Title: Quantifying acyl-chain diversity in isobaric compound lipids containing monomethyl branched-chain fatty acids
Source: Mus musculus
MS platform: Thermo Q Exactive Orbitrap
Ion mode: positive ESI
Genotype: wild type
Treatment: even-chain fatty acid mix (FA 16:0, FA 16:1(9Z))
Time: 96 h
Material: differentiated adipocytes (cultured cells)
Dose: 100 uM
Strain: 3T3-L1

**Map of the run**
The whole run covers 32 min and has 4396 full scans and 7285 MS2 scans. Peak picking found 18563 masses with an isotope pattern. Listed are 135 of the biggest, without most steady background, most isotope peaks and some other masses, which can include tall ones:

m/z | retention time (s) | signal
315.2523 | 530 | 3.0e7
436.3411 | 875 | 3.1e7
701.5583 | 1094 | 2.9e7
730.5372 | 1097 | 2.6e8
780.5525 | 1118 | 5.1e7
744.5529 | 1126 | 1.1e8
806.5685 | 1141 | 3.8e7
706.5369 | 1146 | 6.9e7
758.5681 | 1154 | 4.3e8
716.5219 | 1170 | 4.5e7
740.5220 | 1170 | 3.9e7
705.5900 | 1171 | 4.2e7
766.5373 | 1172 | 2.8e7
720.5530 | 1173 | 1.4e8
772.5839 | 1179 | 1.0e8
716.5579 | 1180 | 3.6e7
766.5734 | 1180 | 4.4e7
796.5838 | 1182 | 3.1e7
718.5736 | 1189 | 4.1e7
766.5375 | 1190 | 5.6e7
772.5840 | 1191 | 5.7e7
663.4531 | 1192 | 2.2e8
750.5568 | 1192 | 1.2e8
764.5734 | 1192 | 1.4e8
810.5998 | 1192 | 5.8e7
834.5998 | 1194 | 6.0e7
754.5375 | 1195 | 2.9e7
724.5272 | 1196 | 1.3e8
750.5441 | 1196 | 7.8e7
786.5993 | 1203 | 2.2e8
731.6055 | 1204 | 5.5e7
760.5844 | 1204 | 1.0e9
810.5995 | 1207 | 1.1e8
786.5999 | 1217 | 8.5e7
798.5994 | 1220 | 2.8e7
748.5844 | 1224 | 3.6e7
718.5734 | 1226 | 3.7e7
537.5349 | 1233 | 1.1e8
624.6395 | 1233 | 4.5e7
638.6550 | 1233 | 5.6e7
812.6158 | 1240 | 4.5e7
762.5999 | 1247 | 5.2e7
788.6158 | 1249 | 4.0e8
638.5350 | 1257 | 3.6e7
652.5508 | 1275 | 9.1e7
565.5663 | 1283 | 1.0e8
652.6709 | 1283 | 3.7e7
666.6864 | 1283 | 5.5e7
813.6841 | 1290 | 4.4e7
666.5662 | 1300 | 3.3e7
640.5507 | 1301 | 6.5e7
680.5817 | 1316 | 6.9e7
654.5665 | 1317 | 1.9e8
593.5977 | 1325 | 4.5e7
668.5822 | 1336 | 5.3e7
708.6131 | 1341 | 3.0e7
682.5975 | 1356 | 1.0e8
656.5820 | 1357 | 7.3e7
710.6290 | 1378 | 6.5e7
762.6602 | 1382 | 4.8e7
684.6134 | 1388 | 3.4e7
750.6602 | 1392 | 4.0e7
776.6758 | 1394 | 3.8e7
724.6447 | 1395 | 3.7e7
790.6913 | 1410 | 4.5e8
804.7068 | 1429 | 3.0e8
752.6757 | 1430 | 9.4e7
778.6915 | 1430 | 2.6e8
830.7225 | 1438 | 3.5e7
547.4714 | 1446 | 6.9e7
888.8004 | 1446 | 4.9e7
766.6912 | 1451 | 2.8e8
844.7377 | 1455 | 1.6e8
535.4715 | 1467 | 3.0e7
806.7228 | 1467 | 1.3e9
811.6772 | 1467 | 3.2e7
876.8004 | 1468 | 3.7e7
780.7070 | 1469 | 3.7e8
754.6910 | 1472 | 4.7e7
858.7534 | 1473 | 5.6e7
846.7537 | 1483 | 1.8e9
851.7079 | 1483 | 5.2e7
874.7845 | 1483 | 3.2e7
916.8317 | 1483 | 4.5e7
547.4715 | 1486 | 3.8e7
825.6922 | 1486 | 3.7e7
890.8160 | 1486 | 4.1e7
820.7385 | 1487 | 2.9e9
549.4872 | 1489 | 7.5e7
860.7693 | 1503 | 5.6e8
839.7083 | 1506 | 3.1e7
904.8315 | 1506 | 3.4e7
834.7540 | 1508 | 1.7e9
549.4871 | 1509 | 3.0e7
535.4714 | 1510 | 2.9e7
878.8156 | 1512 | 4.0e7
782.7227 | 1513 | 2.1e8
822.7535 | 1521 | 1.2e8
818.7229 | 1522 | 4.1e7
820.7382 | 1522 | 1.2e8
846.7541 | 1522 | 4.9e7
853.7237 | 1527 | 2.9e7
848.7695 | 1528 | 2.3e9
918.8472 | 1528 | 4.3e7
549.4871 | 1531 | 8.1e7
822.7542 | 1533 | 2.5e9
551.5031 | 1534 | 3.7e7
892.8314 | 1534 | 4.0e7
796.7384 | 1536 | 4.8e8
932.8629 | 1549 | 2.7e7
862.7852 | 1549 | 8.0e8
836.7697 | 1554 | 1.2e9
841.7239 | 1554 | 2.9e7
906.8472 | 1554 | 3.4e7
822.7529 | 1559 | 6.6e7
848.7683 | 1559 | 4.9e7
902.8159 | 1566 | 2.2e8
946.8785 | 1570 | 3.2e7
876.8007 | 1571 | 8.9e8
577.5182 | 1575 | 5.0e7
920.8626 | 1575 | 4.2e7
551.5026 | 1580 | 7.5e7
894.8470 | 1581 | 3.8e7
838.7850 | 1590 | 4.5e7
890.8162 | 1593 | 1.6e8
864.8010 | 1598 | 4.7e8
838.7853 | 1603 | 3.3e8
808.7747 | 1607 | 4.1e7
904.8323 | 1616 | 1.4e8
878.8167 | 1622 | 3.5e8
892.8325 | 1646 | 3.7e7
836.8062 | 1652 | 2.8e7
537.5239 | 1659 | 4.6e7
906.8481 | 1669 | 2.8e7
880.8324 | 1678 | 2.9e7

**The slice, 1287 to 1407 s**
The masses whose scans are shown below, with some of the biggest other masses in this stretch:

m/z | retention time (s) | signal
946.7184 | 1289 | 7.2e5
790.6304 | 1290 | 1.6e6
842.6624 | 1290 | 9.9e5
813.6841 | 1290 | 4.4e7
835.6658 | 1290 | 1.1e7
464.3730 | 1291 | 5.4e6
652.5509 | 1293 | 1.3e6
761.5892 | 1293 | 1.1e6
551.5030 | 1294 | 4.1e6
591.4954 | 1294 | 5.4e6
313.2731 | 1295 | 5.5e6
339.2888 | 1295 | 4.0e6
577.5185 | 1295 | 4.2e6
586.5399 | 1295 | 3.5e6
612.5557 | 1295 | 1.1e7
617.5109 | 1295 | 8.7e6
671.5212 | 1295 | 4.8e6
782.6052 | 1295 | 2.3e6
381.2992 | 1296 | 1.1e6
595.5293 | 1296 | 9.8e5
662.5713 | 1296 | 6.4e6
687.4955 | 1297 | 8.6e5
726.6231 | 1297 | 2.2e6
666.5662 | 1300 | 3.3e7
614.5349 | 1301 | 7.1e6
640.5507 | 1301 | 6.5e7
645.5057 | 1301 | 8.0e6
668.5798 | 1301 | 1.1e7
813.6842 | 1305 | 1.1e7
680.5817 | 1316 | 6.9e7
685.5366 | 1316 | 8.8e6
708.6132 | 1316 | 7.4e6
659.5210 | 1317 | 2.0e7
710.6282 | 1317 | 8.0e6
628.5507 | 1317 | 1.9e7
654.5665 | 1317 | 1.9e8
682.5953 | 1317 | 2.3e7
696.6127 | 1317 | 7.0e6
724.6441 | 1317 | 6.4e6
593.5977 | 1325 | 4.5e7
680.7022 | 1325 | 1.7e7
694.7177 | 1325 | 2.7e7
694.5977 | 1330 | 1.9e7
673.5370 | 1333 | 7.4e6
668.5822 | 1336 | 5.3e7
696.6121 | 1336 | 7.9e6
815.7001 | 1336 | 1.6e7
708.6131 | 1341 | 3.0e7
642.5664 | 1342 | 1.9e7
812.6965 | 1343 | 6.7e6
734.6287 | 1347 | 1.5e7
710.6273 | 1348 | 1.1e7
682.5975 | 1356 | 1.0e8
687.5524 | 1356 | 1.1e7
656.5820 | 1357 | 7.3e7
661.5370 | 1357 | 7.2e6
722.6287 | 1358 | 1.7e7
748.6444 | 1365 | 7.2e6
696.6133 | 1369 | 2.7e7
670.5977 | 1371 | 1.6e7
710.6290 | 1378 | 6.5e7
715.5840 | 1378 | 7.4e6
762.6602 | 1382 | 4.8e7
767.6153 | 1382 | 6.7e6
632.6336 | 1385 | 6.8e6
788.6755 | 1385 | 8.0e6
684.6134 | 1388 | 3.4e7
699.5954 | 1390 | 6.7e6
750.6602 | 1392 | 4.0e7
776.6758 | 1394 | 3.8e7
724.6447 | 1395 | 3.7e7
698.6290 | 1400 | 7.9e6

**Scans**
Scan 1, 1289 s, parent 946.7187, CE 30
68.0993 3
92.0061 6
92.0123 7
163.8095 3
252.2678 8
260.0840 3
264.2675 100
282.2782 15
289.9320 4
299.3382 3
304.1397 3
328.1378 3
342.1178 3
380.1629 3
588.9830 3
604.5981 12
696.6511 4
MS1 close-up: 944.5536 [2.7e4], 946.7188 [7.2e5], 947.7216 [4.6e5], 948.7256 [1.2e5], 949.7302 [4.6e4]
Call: Likely formula C52H99NO13 ([M+H]+, ion C52H100NO13+). Estimated probability 0.95. Likely class: Sphingolipids.
Fragment ions:
282.2782 C18H36NO+
264.2675 C18H34N+
252.2678 C17H34N+

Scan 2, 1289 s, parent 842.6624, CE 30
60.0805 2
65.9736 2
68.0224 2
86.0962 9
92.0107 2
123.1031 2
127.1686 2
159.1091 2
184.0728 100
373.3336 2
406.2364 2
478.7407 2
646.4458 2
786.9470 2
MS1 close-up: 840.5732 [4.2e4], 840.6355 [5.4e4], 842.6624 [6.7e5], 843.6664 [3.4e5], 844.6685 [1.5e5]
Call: [M+H]+ of PC 40:2, C48H92NO8P (rule-based lipid annotation).
Fragment ions:
184.0728 C5H15NO4P+
86.0962 C5H12N+

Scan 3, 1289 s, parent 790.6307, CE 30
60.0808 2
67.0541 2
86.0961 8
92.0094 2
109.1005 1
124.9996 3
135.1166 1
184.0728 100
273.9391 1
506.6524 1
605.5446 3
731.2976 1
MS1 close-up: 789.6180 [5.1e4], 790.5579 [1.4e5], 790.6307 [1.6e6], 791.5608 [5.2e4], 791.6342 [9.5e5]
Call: phosphatidylcholine; PC 36:0; C44H88NO8P; [M+H]+.
Fragment ions:
184.0728 C5H15NO4P+
86.0961 C5H12N+

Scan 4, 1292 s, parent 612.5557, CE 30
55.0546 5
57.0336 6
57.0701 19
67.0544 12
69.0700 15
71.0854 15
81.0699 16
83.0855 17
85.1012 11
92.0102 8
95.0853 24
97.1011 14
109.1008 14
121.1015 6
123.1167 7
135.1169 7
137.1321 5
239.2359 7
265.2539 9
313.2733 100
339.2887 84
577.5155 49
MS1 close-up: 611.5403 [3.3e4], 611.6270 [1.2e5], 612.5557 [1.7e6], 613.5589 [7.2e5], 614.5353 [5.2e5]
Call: diacylglycerol; DG 16:0_18:1; C37H70O5; [M+NH4]+.
Fragment ions:
577.5155 C37H69O4+ loss of H2O + NH3
339.2887 C21H39O3+
313.2733 C19H37O3+
239.2359 C16H31O+
137.1321 C10H17+
135.1169 C10H15+
123.1167 C9H15+
121.1015 C9H13+
109.1008 C8H13+
97.1011 C7H13+
95.0853 C7H11+
85.1012 C6H13+
83.0855 C6H11+
81.0699 C6H9+
71.0854 C5H11+
69.0700 C5H9+
67.0544 C5H7+
57.0701 C4H9+
57.0336 C3H5O+
55.0546 C4H7+

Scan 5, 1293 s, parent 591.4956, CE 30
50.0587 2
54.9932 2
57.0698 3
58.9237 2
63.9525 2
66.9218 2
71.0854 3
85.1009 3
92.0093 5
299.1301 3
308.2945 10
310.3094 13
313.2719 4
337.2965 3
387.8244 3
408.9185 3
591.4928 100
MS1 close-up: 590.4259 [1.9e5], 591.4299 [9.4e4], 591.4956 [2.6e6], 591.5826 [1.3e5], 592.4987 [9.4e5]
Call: Ion formula C35H68NaO5+; adduct and structure open. Another ion of the same compound would help confirm this.

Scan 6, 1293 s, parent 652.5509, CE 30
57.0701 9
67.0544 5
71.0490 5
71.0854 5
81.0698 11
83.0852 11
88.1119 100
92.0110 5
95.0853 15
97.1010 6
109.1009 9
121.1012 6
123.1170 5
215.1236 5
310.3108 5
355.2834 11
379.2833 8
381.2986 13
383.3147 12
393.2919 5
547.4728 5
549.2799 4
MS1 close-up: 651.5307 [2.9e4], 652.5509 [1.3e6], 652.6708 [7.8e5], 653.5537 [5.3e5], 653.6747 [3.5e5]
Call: Ion formula C39H74NO6+; adduct and structure open. Estimated probability 0.96.
Fragment ions:
383.3147 C23H43O4+
381.2986 C23H41O4+
379.2833 C23H39O4+
355.2834 C21H39O4+
123.1170 C9H15+
121.1012 C9H13+
109.1009 C8H13+
97.1010 C7H13+
95.0853 C7H11+
83.0852 C6H11+
81.0698 C6H9+
71.0854 C5H11+
71.0490 C4H7O+
67.0544 C5H7+
57.0701 C4H9+

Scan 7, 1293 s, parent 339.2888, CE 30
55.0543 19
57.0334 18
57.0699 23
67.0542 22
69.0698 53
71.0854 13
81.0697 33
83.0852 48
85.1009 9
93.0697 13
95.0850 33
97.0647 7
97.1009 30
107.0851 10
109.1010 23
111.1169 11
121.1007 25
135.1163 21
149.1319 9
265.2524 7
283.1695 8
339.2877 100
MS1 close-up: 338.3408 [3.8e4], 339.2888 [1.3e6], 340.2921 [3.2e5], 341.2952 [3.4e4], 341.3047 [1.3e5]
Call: Comes out with scan 4, which has this ion among its fragments, so it may be a piece formed before the scan. Going by this scan only: Ion formula C21H39O3+; adduct and structure open. Possibly formed in the source. Estimated probability 1.00.
Fragment ions:
339.2877 C21H39O3+ precursor
265.2524 C18H33O+ loss of C3H6O2
149.1319 C11H17+ loss of C10H22O3
135.1163 C10H15+
121.1007 C9H13+
111.1169 C8H15+
109.1010 C8H13+
107.0851 C8H11+
97.1009 C7H13+
97.0647 C6H9O+
95.0850 C7H11+
93.0697 C7H9+
85.1009 C6H13+
83.0852 C6H11+
81.0697 C6H9+
71.0854 C5H11+
69.0698 C5H9+
67.0542 C5H7+
57.0699 C4H9+
57.0334 C3H5O+
55.0543 C4H7+

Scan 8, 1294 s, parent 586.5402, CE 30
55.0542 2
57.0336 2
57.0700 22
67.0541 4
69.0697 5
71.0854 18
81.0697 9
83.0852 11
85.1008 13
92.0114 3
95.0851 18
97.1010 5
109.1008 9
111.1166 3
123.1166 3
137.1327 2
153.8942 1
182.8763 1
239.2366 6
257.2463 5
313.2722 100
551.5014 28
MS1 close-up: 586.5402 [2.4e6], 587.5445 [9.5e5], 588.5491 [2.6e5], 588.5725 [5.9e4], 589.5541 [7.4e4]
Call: Lipid: DG 16:0_16:0 (C35H68O5, [M+NH4]+).
Fragment ions:
551.5014 C35H67O4+ loss of H2O + NH3
313.2722 C19H37O3+
257.2463 C16H33O2+
239.2366 C16H31O+
109.1008 C8H13+
97.1010 C7H13+
95.0851 C7H11+
85.1008 C6H13+
83.0852 C6H11+
81.0697 C6H9+
71.0854 C5H11+
69.0697 C5H9+
67.0541 C5H7+
57.0700 C4H9+

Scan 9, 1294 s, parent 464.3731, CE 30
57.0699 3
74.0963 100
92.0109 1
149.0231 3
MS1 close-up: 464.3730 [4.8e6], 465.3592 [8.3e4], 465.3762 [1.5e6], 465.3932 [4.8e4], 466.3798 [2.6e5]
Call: Ion formula probably C28H50NO4+. Estimated probability 0.78.
Fragment ions:
74.0963 C4H12N+

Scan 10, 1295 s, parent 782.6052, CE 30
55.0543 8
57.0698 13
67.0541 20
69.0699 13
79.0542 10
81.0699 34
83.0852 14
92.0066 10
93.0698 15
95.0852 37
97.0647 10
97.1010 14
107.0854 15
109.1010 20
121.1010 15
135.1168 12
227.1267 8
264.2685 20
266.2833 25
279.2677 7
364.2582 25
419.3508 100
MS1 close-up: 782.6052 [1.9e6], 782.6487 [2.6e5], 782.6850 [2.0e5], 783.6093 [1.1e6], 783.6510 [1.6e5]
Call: Ion formula C45H85NO7P+; adduct and structure open. Estimated probability 0.94. Likely class: Glycerophospholipids.
Fragment ions:
419.3508 C27H47O3+
279.2677 C19H35O+
266.2833 C18H36N+
264.2685 C18H34N+
227.1267 C12H19O4+
135.1168 C10H15+
121.1010 C9H13+
109.1010 C8H13+
107.0854 C8H11+
97.1010 C7H13+
97.0647 C6H9O+
95.0852 C7H11+
93.0698 C7H9+
83.0852 C6H11+
81.0699 C6H9+
79.0542 C6H7+
69.0699 C5H9+
67.0541 C5H7+
57.0698 C4H9+
55.0543 C4H7+

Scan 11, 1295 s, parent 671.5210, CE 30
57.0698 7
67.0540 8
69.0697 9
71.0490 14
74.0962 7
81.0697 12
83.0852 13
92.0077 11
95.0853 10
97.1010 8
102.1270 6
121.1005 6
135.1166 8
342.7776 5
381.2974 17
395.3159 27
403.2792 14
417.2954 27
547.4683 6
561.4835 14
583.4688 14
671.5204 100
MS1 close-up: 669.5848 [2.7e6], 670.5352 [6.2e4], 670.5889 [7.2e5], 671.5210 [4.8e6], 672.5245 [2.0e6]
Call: Ion formula probably C40H72NaO6+.
Fragment ions:
671.5204 C40H72NaO6+ precursor
561.4835 C34H66NaO4+ loss of C6H6O2
547.4683 C33H64NaO4+ loss of C7H8O2
417.2954 C24H42NaO4+
395.3159 C24H43O4+
381.2974 C21H42NaO4+
135.1166 C10H15+
121.1005 C9H13+
97.1010 C7H13+
95.0853 C7H11+
83.0852 C6H11+
81.0697 C6H9+
71.0490 C4H7O+
69.0697 C5H9+
67.0540 C5H7+
57.0698 C4H9+

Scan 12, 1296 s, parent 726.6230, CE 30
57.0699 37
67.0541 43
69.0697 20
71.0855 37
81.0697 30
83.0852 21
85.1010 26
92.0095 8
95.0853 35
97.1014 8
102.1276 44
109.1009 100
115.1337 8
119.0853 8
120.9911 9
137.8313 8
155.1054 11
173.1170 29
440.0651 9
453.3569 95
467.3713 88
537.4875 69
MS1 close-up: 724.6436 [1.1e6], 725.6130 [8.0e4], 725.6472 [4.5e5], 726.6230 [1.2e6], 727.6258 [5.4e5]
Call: Ion formula C43H84NO7+; adduct and structure open. Estimated probability 0.98. Likely class: Glycerolipids.
Fragment ions:
537.4875 C34H65O4+ loss of C9H19NO3
467.3713 C28H51O5+
453.3569 C27H49O5+
173.1170 C9H17O3+
155.1054 C9H15O2+
119.0853 C9H11+
109.1009 C8H13+
97.1014 C7H13+
95.0853 C7H11+
85.1010 C6H13+
83.0852 C6H11+
81.0697 C6H9+
71.0855 C5H11+
69.0697 C5H9+
67.0541 C5H7+
57.0699 C4H9+

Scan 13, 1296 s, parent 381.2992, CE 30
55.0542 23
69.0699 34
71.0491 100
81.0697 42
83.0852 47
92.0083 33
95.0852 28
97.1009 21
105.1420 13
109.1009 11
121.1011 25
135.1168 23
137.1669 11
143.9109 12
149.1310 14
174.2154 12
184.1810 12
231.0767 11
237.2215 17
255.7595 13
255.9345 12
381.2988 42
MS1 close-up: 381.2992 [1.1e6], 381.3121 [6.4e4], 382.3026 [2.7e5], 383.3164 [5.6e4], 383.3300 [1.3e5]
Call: Ion formula C23H41O4+; adduct and structure open. Possibly formed in the source. Estimated probability 0.96.
Fragment ions:
381.2988 C23H41O4+ precursor
237.2215 C16H29O+ loss of C7H12O3
135.1168 C10H15+
121.1011 C9H13+
109.1009 C8H13+
97.1009 C7H13+
95.0852 C7H11+
83.0852 C6H11+
81.0697 C6H9+
71.0491 C4H7O+
69.0699 C5H9+
55.0542 C4H7+

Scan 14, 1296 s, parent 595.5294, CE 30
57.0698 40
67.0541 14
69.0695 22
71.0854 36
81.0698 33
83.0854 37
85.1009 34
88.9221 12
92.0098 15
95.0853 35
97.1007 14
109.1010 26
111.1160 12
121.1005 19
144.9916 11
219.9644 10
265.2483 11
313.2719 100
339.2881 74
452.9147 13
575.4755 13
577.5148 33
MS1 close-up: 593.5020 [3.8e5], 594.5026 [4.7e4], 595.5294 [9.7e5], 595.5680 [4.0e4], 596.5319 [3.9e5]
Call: Appears at about the same time as scan 4, and the two masses fit one molecule, C37H70O5, as [M+NH4]+ there and [M+H]+ here. That would make the ion C37H71O5+.
Fragment ions:
339.2881 C21H39O3+
313.2719 C19H37O3+
121.1005 C9H13+
111.1160 C8H15+
109.1010 C8H13+
97.1007 C7H13+
95.0853 C7H11+
85.1009 C6H13+
83.0854 C6H11+
81.0698 C6H9+
71.0854 C5H11+
69.0695 C5H9+
67.0541 C5H7+
57.0698 C4H9+

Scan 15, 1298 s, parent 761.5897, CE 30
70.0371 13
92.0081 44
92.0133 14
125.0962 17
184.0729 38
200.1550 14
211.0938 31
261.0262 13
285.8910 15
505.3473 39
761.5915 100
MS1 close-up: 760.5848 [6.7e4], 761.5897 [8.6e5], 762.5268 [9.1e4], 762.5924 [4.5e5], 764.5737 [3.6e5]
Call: Ion formula probably C42H83NO8P+. The selected precursor is its M+1 isotope peak.

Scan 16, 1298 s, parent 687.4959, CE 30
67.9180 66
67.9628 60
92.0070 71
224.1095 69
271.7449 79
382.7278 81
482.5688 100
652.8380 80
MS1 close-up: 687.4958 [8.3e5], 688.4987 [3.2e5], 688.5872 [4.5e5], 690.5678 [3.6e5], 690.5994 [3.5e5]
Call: Ion formula C40H72KO6+; adduct and structure open. Another ion of the same compound would help confirm this. Much of the strong signal is not assigned to this ion.

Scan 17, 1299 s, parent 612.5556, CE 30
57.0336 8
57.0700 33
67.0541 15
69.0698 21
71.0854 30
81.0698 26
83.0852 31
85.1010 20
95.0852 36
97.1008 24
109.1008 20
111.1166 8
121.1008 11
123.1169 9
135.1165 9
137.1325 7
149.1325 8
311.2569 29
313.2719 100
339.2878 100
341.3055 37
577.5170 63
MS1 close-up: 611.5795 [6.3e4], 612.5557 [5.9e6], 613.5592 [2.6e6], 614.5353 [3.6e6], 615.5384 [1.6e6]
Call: [M+NH4]+ of DG 34:1, C37H70O5 (rule-based lipid annotation). Sum composition; the individual chains are not resolved.
Fragment ions:
577.5170 C37H69O4+ loss of H2O + NH3
339.2878 C21H39O3+
313.2719 C19H37O3+
311.2569 C19H35O3+
149.1325 C11H17+
137.1325 C10H17+
135.1165 C10H15+
123.1169 C9H15+
121.1008 C9H13+
111.1166 C8H15+
109.1008 C8H13+
97.1008 C7H13+
95.0852 C7H11+
85.1010 C6H13+
83.0852 C6H11+
81.0698 C6H9+
71.0854 C5H11+
69.0698 C5H9+
67.0541 C5H7+
57.0700 C4H9+
57.0336 C3H5O+

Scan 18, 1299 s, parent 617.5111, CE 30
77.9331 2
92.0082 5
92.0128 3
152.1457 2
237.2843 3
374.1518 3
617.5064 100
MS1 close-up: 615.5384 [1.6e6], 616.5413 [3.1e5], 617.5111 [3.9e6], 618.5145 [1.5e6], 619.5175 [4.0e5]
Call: Appears at about the same time as scan 4, and together they fit one molecule, C37H70O5, as [M+NH4]+ there and [M+Na]+ here. So this ion is probably C37H70NaO5+.

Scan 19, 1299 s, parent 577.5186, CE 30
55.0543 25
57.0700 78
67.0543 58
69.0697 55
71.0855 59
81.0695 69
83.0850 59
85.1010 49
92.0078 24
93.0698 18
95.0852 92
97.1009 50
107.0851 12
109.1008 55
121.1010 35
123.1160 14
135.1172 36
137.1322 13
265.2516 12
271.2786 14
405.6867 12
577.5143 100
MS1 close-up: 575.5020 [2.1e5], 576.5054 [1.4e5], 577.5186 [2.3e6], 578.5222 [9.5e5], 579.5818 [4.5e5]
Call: Ion formula C37H69O4+; adduct and structure open. Estimated probability 1.00. Likely class: Glycerolipids.
Fragment ions:
577.5143 C37H69O4+ precursor
265.2516 C18H33O+
137.1322 C10H17+
135.1172 C10H15+
123.1160 C9H15+
121.1010 C9H13+
109.1008 C8H13+
107.0851 C8H11+
97.1009 C7H13+
95.0852 C7H11+
93.0698 C7H9+
85.1010 C6H13+
83.0850 C6H11+
81.0695 C6H9+
71.0855 C5H11+
69.0697 C5H9+
67.0543 C5H7+
57.0700 C4H9+
55.0543 C4H7+

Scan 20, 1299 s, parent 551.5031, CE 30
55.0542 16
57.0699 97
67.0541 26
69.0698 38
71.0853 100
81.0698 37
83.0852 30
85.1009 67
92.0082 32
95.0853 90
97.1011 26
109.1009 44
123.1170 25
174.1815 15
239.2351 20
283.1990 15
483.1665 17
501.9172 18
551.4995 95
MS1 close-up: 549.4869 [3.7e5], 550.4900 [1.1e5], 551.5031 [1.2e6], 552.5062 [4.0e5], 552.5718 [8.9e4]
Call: Ion formula C35H67O4+; adduct and structure open. Estimated probability 1.00. Likely class: Glycerolipids.
Fragment ions:
551.4995 C35H67O4+ precursor
123.1170 C9H15+
109.1009 C8H13+
97.1011 C7H13+
95.0853 C7H11+
85.1009 C6H13+
83.0852 C6H11+
81.0698 C6H9+
71.0853 C5H11+
69.0698 C5H9+
67.0541 C5H7+
57.0699 C4H9+
55.0542 C4H7+

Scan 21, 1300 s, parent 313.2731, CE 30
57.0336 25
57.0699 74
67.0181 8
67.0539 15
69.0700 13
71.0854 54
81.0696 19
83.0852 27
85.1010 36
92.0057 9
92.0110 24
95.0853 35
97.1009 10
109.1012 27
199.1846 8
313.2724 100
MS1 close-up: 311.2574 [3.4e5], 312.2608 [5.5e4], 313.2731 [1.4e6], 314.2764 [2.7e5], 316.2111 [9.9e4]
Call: Appears at about the same time as scan 4, whose fragments include this mass, so it may be a piece formed before the scan. Without that clue: Ion formula C19H37O3+; adduct and structure open. Estimated probability 1.00. Likely class: Glycerolipids. Possibly formed in the source.
Fragment ions:
313.2724 C19H37O3+ precursor
109.1012 C8H13+
97.1009 C7H13+
95.0853 C7H11+
85.1010 C6H13+
83.0852 C6H11+
81.0696 C6H9+
71.0854 C5H11+
69.0700 C5H9+
67.0539 C5H7+
67.0181 C4H3O+
57.0699 C4H9+
57.0336 C3H5O+

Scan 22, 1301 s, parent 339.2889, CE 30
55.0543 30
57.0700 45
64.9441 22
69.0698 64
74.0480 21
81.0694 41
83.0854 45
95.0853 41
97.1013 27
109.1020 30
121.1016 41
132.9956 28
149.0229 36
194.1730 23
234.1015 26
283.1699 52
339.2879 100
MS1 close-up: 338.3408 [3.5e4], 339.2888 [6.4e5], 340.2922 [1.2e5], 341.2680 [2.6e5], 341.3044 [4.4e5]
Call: Appears at about the same time as scan 4, which has this ion among its fragments, so it may be a piece formed before the scan. Without that clue: Ion formula C21H39O3+; adduct and structure open. Possibly formed in the source. Estimated probability 1.00.
Fragment ions:
339.2879 C21H39O3+ precursor
121.1016 C9H13+
97.1013 C7H13+
95.0853 C7H11+
83.0854 C6H11+
81.0694 C6H9+
69.0698 C5H9+
57.0700 C4H9+
55.0543 C4H7+

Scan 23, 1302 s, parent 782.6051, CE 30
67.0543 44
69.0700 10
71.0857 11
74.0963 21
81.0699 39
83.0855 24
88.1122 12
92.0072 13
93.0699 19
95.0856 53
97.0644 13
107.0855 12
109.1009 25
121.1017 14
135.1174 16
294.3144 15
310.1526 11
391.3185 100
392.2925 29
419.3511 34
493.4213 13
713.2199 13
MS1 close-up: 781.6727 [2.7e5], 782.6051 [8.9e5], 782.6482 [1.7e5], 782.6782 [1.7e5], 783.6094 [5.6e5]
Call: Ion formula C45H85NO7P+; adduct and structure open. Estimated probability 0.99.
Fragment ions:
419.3511 C27H47O3+
391.3185 C25H43O3+
294.3144 C20H40N+
135.1174 C10H15+
121.1017 C9H13+
109.1009 C8H13+
107.0855 C8H11+
97.0644 C6H9O+
95.0856 C7H11+
93.0699 C7H9+
88.1122 C5H14N+
83.0855 C6H11+
81.0699 C6H9+
74.0963 C4H12N+
71.0857 C5H11+
69.0700 C5H9+
67.0543 C5H7+

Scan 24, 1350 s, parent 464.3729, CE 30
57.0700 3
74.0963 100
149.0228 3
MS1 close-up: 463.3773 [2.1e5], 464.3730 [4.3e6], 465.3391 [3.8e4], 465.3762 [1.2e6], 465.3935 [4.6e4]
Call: Ion formula probably C28H50NO4+. Estimated probability 0.78.
Fragment ions:
74.0963 C4H12N+

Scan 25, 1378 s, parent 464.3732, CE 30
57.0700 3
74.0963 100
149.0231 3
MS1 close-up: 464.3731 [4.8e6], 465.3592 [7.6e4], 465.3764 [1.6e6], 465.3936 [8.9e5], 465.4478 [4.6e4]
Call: Ion formula probably C28H50NO4+. Estimated probability 0.78.
Fragment ions:
74.0963 C4H12N+

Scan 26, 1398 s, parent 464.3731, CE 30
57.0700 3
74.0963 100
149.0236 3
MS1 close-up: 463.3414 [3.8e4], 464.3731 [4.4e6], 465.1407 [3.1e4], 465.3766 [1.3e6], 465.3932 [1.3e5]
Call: Ion formula probably C28H50NO4+. Estimated probability 0.78.
Fragment ions:
74.0963 C4H12N+

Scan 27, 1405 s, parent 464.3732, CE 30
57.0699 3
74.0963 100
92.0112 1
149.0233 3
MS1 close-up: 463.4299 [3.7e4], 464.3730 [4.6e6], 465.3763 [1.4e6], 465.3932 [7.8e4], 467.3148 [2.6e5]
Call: Ion formula probably C28H50NO4+. Estimated probability 0.78.
Fragment ions:
74.0963 C4H12N+

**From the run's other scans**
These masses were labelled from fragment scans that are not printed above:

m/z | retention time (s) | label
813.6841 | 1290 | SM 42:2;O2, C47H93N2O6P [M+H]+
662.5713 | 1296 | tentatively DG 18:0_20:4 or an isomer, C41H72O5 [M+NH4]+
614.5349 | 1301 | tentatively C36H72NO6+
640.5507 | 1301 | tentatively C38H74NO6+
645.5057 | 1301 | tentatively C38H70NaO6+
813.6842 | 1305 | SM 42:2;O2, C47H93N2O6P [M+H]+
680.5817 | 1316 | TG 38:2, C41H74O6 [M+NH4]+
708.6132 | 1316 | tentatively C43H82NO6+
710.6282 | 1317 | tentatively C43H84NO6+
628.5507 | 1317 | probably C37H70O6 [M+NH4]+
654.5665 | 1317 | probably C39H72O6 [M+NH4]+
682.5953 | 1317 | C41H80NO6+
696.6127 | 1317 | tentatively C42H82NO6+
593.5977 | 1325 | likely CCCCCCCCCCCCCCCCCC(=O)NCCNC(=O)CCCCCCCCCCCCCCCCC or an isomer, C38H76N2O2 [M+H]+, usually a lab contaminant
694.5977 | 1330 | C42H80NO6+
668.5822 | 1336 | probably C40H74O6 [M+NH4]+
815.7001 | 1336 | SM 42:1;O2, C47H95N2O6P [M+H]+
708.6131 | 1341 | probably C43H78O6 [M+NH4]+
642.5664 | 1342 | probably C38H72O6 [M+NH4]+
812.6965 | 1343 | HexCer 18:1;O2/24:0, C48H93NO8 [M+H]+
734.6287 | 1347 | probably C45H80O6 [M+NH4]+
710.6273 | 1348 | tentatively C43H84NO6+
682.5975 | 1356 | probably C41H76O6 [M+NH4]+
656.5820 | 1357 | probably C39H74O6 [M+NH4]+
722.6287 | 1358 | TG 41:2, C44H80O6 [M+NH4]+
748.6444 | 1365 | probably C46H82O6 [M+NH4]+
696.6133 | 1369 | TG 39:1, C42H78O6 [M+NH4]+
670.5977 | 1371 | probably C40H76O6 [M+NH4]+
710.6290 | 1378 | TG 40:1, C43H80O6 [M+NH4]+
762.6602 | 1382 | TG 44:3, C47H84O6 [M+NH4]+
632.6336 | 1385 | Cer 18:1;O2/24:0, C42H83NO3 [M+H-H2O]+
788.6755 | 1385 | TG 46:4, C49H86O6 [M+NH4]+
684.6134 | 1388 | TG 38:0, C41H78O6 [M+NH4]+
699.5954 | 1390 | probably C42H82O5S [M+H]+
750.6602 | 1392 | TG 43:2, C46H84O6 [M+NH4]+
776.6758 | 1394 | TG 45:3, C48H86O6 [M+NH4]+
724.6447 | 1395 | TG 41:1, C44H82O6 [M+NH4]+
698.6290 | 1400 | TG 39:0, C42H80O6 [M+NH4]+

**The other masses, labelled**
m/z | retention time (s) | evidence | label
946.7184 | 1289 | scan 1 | probably C52H99NO13 [M+H]+
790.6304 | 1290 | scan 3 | PC 36:0, C44H88NO8P [M+H]+
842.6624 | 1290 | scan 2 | PC 40:2, C48H92NO8P [M+H]+
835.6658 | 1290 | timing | probably [M+Na]+ of the molecule that gives 813.6841 (SM 42:2;O2)
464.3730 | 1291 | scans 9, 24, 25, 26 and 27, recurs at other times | tentatively C28H50NO4+ (perhaps background, or a peak's tail)
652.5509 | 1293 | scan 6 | C39H74NO6+
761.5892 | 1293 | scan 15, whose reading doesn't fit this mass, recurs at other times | unassigned (perhaps background, or a peak's tail)
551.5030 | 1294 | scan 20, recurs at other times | C35H67O4+ (perhaps background, or a peak's tail)
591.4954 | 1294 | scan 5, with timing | probably [M+Na]+ of the molecule that gives 586.5399 (DG 16:0_16:0)
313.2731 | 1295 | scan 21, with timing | C19H37O3+, probably an in-source fragment of the molecule that gives 612.5557 (DG 16:0_18:1)
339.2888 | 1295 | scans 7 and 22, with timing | C21H39O3+, probably an in-source fragment of the molecule that gives 612.5557 (DG 16:0_18:1)
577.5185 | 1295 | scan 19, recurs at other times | C37H69O4+ (perhaps background, or a peak's tail)
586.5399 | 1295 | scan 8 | DG 16:0_16:0, C35H68O5 [M+NH4]+
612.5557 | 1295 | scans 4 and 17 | DG 16:0_18:1, C37H70O5 [M+NH4]+
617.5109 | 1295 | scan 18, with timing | probably [M+Na]+ of the molecule that gives 612.5557 (DG 16:0_18:1)
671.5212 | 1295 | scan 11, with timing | probably [M+Na]+ of the molecule that gives 687.4955 (C40H72O6)
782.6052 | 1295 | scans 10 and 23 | C45H85NO7P+
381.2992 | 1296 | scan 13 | C23H41O4+
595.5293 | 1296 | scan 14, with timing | probably [M+H]+ of the molecule that gives 612.5557 (DG 16:0_18:1)
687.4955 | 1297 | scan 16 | probably C40H72KO6+ (the spectrum may be mixed), which with 671.5212 and 666.5662 fits [M+K]+ of C40H72O6
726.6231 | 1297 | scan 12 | C43H84NO7+
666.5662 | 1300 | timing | probably [M+NH4]+ of the molecule that gives 687.4955 (C40H72O6)
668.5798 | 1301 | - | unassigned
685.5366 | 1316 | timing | probably [M+Na]+ of the molecule that gives 680.5817 (TG 38:2)
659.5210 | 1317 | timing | probably [M+Na]+ of the molecule that gives 654.5665 (C39H72O6)
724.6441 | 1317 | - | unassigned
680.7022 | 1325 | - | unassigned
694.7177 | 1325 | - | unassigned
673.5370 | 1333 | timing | probably [M+Na]+ of the molecule that gives 668.5822 (C40H74O6)
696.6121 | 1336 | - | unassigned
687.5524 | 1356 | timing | probably [M+Na]+ of the molecule that gives 682.5975 (C41H76O6)
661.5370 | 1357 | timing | probably [M+Na]+ of the molecule that gives 656.5820 (C39H74O6)
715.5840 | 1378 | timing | probably [M+Na]+ of the molecule that gives 710.6290 (TG 40:1)
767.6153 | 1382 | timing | probably [M+Na]+ of the molecule that gives 762.6602 (TG 44:3)

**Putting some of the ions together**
- At 1290 s, 2 masses probably come from one molecule, SM 42:2;O2 (C47H93N2O6P): 813.6841 [M+H]+ and 835.6658 [M+Na]+.
- At 1295 s, 5 masses probably come from one molecule, DG 16:0_18:1 (C37H70O5): 612.5557 [M+NH4]+, 595.5293 [M+H]+, 617.5109 [M+Na]+, 313.2731 fragment and 339.2888 fragment.
- At 1295 s, 2 masses probably come from one molecule, DG 16:0_16:0 (C35H68O5): 586.5399 [M+NH4]+ and 591.4954 [M+Na]+.
- At 1297 s, 3 masses probably come from one molecule, C40H72O6: 687.4955 [M+K]+, 671.5212 [M+Na]+ and 666.5662 [M+NH4]+.
- At 1316 s, 2 masses probably come from one molecule, TG 38:2 (C41H74O6): 680.5817 [M+NH4]+ and 685.5366 [M+Na]+.
- At 1317 s, 2 masses probably come from one molecule, C39H72O6: 654.5665 [M+NH4]+ and 659.5210 [M+Na]+.
- At 1336 s, 2 masses probably come from one molecule, C40H74O6: 668.5822 [M+NH4]+ and 673.5370 [M+Na]+.
- At 1356 s, 2 masses probably come from one molecule, C41H76O6: 682.5975 [M+NH4]+ and 687.5524 [M+Na]+.
- At 1357 s, 2 masses probably come from one molecule, C39H74O6: 656.5820 [M+NH4]+ and 661.5370 [M+Na]+.
- At 1378 s, 2 masses probably come from one molecule, TG 40:1 (C43H80O6): 710.6290 [M+NH4]+ and 715.5840 [M+Na]+.
- At 1382 s, 2 masses probably come from one molecule, TG 44:3 (C47H84O6): 762.6602 [M+NH4]+ and 767.6153 [M+Na]+.